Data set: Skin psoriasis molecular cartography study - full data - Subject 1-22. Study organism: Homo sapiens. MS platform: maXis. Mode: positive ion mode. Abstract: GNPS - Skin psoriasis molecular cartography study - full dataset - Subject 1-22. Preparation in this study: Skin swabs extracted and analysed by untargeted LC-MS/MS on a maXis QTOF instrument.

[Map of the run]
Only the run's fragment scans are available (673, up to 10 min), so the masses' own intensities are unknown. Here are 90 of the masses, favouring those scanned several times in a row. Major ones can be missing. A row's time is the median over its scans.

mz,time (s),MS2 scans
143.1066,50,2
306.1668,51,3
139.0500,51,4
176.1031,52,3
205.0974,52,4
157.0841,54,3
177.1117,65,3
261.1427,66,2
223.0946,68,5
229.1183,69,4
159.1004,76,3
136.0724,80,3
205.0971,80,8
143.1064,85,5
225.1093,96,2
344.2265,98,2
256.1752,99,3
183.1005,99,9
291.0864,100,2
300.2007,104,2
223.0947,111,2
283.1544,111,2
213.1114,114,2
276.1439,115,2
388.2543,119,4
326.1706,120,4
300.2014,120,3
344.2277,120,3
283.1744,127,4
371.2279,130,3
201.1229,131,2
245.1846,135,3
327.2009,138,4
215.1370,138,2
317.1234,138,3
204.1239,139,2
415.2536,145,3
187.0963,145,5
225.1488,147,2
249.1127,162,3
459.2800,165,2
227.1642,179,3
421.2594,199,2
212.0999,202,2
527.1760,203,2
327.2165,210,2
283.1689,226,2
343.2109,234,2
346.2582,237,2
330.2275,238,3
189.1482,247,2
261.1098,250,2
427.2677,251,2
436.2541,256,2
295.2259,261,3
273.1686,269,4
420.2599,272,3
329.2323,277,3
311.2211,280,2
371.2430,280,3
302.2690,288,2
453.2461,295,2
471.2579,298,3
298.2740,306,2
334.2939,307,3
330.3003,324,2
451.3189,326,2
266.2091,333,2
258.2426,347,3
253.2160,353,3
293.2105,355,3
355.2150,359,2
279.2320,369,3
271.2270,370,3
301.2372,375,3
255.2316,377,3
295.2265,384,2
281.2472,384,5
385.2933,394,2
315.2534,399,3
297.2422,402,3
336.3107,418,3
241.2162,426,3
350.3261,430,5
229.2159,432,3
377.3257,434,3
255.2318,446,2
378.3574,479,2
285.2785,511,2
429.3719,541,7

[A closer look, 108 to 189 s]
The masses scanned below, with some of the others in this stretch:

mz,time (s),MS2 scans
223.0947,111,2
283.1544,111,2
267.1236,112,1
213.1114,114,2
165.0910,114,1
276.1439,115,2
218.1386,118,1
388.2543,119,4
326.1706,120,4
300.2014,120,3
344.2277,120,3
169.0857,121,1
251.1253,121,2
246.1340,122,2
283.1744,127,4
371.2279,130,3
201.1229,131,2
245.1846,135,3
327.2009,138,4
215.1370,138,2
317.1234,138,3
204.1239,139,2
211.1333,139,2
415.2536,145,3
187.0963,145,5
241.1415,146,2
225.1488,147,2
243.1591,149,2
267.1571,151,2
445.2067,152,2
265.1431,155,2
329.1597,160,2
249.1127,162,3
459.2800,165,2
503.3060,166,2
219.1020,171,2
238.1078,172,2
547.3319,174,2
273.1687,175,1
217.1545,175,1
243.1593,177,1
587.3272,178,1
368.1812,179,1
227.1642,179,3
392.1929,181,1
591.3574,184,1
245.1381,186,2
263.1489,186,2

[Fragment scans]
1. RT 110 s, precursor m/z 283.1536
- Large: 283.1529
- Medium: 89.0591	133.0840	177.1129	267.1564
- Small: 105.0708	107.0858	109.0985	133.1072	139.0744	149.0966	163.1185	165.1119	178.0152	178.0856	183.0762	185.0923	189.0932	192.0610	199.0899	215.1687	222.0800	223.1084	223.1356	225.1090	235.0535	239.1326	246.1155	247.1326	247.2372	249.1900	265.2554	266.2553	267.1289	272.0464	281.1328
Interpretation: C15H23O5+; most likely C15H22O5 as [M+H]+. No structure assigned.

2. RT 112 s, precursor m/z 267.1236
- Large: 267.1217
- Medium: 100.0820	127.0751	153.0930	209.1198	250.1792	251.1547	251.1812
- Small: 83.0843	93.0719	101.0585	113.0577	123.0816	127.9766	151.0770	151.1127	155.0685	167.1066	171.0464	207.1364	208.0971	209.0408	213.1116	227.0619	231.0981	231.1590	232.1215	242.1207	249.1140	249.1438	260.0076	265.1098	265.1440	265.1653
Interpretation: Losses from the precursor: H2O to 249.1140. Fragments with one fitting formula: 151.1127 C10H15O+, 123.0816 C8H11O+, 83.0843 C6H11+.

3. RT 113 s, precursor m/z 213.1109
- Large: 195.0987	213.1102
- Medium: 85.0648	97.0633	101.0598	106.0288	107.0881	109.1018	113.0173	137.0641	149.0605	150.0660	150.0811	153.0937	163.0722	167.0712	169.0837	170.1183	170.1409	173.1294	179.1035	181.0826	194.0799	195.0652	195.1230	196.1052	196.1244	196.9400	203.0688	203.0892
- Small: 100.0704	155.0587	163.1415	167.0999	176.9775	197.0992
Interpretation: The ion is C11H17O4+. This scan alone may not settle the call.

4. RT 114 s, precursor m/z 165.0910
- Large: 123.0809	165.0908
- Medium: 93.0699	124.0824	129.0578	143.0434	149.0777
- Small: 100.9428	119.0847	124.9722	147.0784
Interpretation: C10H13O2+; most likely C10H12O2 as [M+H]+. No structure assigned. Estimated probability 0.85.
Fragment ions: 165.0908: C10H13O2+ precursor; 123.0809: C8H11O+ (C2H2O lost); 119.0847: C9H11+ (CH2O2 lost); 93.0699: C7H9+ (C3H4O2 lost)
Chance of each structure for C10H12O2 [M+H]+: 3'-methylidenespiro[1,3-dioxole-2,6'-bicyclo[3.2.0]heptane], C=C1CC2CC3(OC=CO3)C2C1 (0.12); 2,5-dimethylbicyclo[3.2.1]oct-2-ene-6,8-dione, CC1=CCC2(C)C(=O)CC1C2=O (0.06); 2-[(1S)-4-methyl-2-oxocyclohex-3-en-1-yl]prop-2-enal, C=C(C=O)C1CCC(C)=CC1=O (0.04); not listed (0.78)

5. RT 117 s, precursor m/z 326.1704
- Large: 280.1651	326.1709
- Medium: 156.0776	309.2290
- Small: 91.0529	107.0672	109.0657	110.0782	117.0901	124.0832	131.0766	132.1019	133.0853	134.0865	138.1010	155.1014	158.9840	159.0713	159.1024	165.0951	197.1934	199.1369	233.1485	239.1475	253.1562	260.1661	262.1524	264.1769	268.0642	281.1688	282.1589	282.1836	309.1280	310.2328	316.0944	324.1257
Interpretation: C15H24N3O5+; most likely C15H23N3O5 as [M+H]+. No structure assigned. Estimated probability 0.76. Class: Carboxylic acids and derivatives. This scan alone may not settle the call.
Fragment ions: 326.1709: C15H24N3O5+ precursor; 282.1589: C14H22N2O4+•; 280.1651: C14H22N3O3+ (CH2O2 lost); 253.1562: C13H21N2O3+ (C2H3NO2 lost); 233.1485: C10H21N2O4+ (C5H3NO lost); 159.1024: C8H15O3+; 156.0776: C6H10N3O2+; 133.0853: C6H13O3+; 132.1019: C6H14NO2+; 117.0901: C6H13O2+; 109.0657: C7H9O+; 91.0529: C7H7+
Chance of each structure for C15H23N3O5 [M+H]+: O=C(O)CCCCCCCC(=O)NC(Cc1cnc[nH]1)C(=O)O (in silico) (0.14); not listed (0.86)

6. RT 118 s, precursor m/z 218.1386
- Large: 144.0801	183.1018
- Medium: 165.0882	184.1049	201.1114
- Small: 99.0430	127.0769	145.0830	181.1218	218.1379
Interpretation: C10H20NO4+; most likely C10H16O4 as [M+NH4]+. No structure assigned. This scan alone may not settle the call. Estimated probability 0.92.
Fragment ions: 218.1379: C10H20NO4+ precursor; 201.1114: C10H17O4+ (NH3 lost); 183.1018: C10H15O3+ (H2O + NH3 lost); 99.0430: C5H7O2+
Chance of each structure for C10H16O4 [M+NH4]+: 6,9-dioxo-decanoic acid, CC(=O)CCC(=O)CCCCC(=O)O (0.21); not listed (0.79)

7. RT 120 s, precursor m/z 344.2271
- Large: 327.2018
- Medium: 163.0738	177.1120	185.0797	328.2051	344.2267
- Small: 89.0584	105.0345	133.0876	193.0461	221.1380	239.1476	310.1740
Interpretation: [M+NH4]+ of C14H30O8, probably heptaethylene glycol, OCCOCCOCCOCCOCCOCCOCCO. Estimated probability 0.86. Class: Organooxygen compounds. This scan alone may not settle the call.
Fragment ions: 344.2267: C14H34NO8+ precursor; 327.2018: C14H31O8+ (NH3 lost); 239.1476: C10H23O6+ (piece *OCCOCCOCCOCCOCCO); 185.0797: C9H13O4+; 177.1120: C8H17O4+ (piece *CCOCCOCCOCCO); 105.0345: C7H5O+
Chance of each structure for C14H30O8 [M+NH4]+: heptaethylene glycol, OCCOCCOCCOCCOCCOCCOCCO (0.86); not listed (0.14)

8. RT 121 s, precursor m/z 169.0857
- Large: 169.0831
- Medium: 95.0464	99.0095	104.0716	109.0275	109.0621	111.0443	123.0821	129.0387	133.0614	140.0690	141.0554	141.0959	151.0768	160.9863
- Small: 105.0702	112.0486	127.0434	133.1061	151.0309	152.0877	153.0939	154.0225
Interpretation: Losses from the precursor: C2H4 to 141.0554, CH2O2 + H2O to 105.0702. Fragments with one fitting formula: 105.0702 C8H9+.

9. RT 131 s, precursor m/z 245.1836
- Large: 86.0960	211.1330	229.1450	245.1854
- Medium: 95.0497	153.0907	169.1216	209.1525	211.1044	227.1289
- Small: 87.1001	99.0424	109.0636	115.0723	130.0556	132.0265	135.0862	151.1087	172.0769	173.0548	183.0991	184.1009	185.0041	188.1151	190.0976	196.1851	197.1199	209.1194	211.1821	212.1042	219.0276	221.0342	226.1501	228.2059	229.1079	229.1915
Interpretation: Fragments with one fitting formula: 86.0960 C5H12N+.

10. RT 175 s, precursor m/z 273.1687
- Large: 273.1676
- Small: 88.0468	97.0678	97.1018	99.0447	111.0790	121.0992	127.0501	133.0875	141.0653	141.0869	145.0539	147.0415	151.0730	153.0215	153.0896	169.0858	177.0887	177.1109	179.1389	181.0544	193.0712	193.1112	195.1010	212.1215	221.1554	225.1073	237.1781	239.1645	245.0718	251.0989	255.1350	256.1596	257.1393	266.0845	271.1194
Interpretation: Ion formula probably C12H26NaO5+. This ion alone may not settle the call.

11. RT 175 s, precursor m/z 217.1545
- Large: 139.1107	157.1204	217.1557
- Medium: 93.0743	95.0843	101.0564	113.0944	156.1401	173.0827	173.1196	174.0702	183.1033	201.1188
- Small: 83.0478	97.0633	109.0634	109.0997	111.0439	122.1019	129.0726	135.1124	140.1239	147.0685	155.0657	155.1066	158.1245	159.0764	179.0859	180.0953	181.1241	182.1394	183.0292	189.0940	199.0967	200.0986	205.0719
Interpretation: Ion formula probably C10H21N2O3+.

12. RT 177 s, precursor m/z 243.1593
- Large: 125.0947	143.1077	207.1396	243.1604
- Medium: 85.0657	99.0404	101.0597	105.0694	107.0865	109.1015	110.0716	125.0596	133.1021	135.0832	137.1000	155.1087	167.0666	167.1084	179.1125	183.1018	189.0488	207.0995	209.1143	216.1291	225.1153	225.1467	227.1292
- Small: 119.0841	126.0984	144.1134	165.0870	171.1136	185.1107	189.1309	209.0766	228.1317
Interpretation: Ion formula probably C13H23O4+. Estimated probability 0.83.
Fragment ions: 243.1604: C13H23O4+ precursor; 227.1292: C12H19O4+ (CH4 lost); 225.1467: C13H21O3+ (H2O lost); 183.1018: C10H15O3+ (C3H8O lost); 143.1077: C8H15O2+; 133.1021: C10H13+; 125.0596: C7H9O2+; 109.1015: C8H13+; 107.0865: C8H11+; 105.0694: C8H9+; 101.0597: C5H9O2+; 85.0657: C5H9O+

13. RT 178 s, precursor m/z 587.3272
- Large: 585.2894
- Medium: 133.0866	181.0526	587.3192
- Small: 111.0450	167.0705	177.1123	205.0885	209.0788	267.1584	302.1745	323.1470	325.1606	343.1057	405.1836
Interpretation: Ion formula probably C26H51O14+. This ion alone may not settle the call. Some main peaks are unassigned, so the spectrum may be mixed.

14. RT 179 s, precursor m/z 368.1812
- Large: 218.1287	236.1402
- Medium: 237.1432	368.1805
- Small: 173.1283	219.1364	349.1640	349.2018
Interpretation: C17H26N3O6+; most likely C17H25N3O6 as [M+H]+. No structure assigned. Estimated probability 0.87. Class: Pyrimidine nucleosides.
Fragment ions: 368.1805: C17H26N3O6+ precursor; 236.1402: C12H18N3O2+; 218.1287: C12H16N3O+; 173.1283: C8H17N2O2+
Chance of each structure for C17H25N3O6 [M+H]+: CCCCCC(O)c1cnc2ccn(C3OC(CO)C(O)C3O)c(=O)n12 (in silico) (0.15); not listed (0.85)

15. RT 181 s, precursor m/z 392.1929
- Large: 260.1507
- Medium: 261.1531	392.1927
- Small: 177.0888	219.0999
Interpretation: Likely magnesium adduct ion: MgC16H33N2O5Cl+. Estimated probability 0.54.

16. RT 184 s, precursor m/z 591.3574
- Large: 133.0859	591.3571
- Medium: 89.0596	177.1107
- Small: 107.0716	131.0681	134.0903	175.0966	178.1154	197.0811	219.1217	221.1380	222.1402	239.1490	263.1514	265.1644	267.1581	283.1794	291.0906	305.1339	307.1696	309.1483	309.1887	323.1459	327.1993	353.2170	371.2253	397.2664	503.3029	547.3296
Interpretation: [M+H]+ of C26H54O14, probably HO-PEG13-OH, OCCOCCOCCOCCOCCOCCOCCOCCOCCOCCOCCOCCOCCO. Estimated probability 0.89. Class: Organooxygen compounds.
Fragment ions: 591.3571: C26H55O14+ precursor; 547.3296: C24H51O13+ (C2H4O lost); 503.3029: C22H47O12+ (piece *OCCOCCOCCOCCOCCOCCOCCOCCOCCOCCOCCO); 371.2253: C16H35O9+ (piece *OCCOCCOCCOCCOCCOCCOCCOCCO); 353.2170: C16H33O8+ (piece *CCOCCOCCOCCOCCOCCOCCOCCO); 327.1993: C14H31O8+ (piece *OCCOCCOCCOCCOCCOCCOCCO); 309.1887: C14H29O7+ (piece *CCOCCOCCOCCOCCOCCOCCO); 309.1483: C20H21O3+; 307.1696: C21H23O2+; 291.0906: C8H19O11+; 267.1581: C15H23O4+; 265.1644: C12H25O6+ (piece *CCOCCOCCOCCOCCOCCO); 239.1490: C10H23O6+ (piece *OCCOCCOCCOCCOCCO); 221.1380: C10H21O5+ (piece *CCOCCOCCOCCOCCO); 219.1217: C10H19O5+; 197.0811: C10H13O4+; 177.1107: C8H17O4+ (piece *CCOCCOCCOCCO); 175.0966: C8H15O4+; 133.0859: C6H13O3+ (piece *CCOCCOCCO); 89.0596: C4H9O2+ (piece *CCOCCO)
Chance of each structure for C26H54O14 [M+H]+: HO-PEG13-OH, OCCOCCOCCOCCOCCOCCOCCOCCOCCOCCOCCOCCOCCO (0.89); not listed (0.11)

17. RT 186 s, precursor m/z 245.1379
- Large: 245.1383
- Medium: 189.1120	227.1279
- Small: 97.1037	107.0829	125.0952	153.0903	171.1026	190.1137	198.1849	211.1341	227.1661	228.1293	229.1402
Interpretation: The ion is C12H21O5+. Estimated probability 0.96.
Fragment ions: 245.1383: C12H21O5+ precursor; 227.1279: C12H19O4+ (H2O lost); 189.1120: C9H17O4+ (C3H4O lost); 171.1026: C9H15O3+ (C3H6O2 lost); 153.0903: C9H13O2+ (C3H8O3 lost); 125.0952: C8H13O+

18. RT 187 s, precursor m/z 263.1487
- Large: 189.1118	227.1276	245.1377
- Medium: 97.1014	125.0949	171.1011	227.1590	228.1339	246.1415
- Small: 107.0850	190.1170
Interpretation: Tentatively the lipid MG 9:1;O2 (C12H22O6, [M+H]+). Estimated probability 0.51.
Fragment ions: 245.1377: C12H21O5+ (H2O lost); 227.1276: C12H19O4+ (2 H2O lost); 189.1118: C9H17O4+ (C3H6O2 lost); 171.1011: C9H15O3+ (C3H8O3 lost); 125.0949: C8H13O+; 107.0850: C8H11+; 97.1014: C7H13+

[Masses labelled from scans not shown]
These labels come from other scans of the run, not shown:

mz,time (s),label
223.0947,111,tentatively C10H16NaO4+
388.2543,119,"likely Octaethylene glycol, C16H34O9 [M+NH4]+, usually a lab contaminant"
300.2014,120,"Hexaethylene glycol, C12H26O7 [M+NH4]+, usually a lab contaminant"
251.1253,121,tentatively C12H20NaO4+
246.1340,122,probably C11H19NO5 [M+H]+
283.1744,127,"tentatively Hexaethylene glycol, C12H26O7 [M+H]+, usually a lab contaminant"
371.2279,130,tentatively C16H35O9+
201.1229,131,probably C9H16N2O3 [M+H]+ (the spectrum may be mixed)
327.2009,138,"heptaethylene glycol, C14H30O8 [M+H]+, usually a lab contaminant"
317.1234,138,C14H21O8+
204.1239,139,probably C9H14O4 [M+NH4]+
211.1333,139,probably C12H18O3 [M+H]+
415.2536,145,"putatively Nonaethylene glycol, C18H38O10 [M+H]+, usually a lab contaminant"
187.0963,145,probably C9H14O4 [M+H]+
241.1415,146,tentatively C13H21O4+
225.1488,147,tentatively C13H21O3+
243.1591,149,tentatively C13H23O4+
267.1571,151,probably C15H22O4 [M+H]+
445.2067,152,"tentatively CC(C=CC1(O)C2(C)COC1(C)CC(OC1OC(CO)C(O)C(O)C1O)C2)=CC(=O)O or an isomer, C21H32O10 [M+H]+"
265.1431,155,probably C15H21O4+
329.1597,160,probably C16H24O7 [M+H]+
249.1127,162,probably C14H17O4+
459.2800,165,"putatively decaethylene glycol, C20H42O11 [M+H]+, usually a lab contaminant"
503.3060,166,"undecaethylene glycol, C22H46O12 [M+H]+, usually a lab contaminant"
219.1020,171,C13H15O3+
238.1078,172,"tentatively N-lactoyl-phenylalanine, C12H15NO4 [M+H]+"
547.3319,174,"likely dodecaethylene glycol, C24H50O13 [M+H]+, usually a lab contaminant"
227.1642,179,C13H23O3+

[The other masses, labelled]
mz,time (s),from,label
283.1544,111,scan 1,probably C15H22O5 [M+H]+
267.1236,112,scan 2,unlabelled
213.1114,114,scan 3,probably C11H17O4+
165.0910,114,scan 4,probably C10H12O2 [M+H]+
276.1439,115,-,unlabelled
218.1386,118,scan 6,probably C10H16O4 [M+NH4]+
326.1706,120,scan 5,probably C15H23N3O5 [M+H]+
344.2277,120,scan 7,"likely heptaethylene glycol, C14H30O8 [M+NH4]+, usually a lab contaminant"
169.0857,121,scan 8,unlabelled
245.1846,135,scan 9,unlabelled
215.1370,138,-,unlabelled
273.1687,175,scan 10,tentatively C12H26NaO5+
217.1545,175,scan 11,tentatively C10H21N2O3+
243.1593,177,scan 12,tentatively C13H23O4+
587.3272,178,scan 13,tentatively C26H51O14+ (the spectrum may be mixed)
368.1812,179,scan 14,probably C17H25N3O6 [M+H]+
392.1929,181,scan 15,probably a magnesium adduct ion
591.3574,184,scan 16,"likely HO-PEG13-OH, C26H54O14 [M+H]+, usually a lab contaminant"
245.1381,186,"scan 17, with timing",probably [M+H-H2O]+ of the molecule that gives 263.1489 (tentatively MG 9:1;O2)
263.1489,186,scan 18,"tentatively MG 9:1;O2, C12H22O6 [M+H]+"

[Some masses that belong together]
- At 186 s, 2 masses probably come from one molecule, tentatively MG 9:1;O2 (C12H22O6): 263.1489 [M+H]+ and 245.1381 [M+H-H2O]+.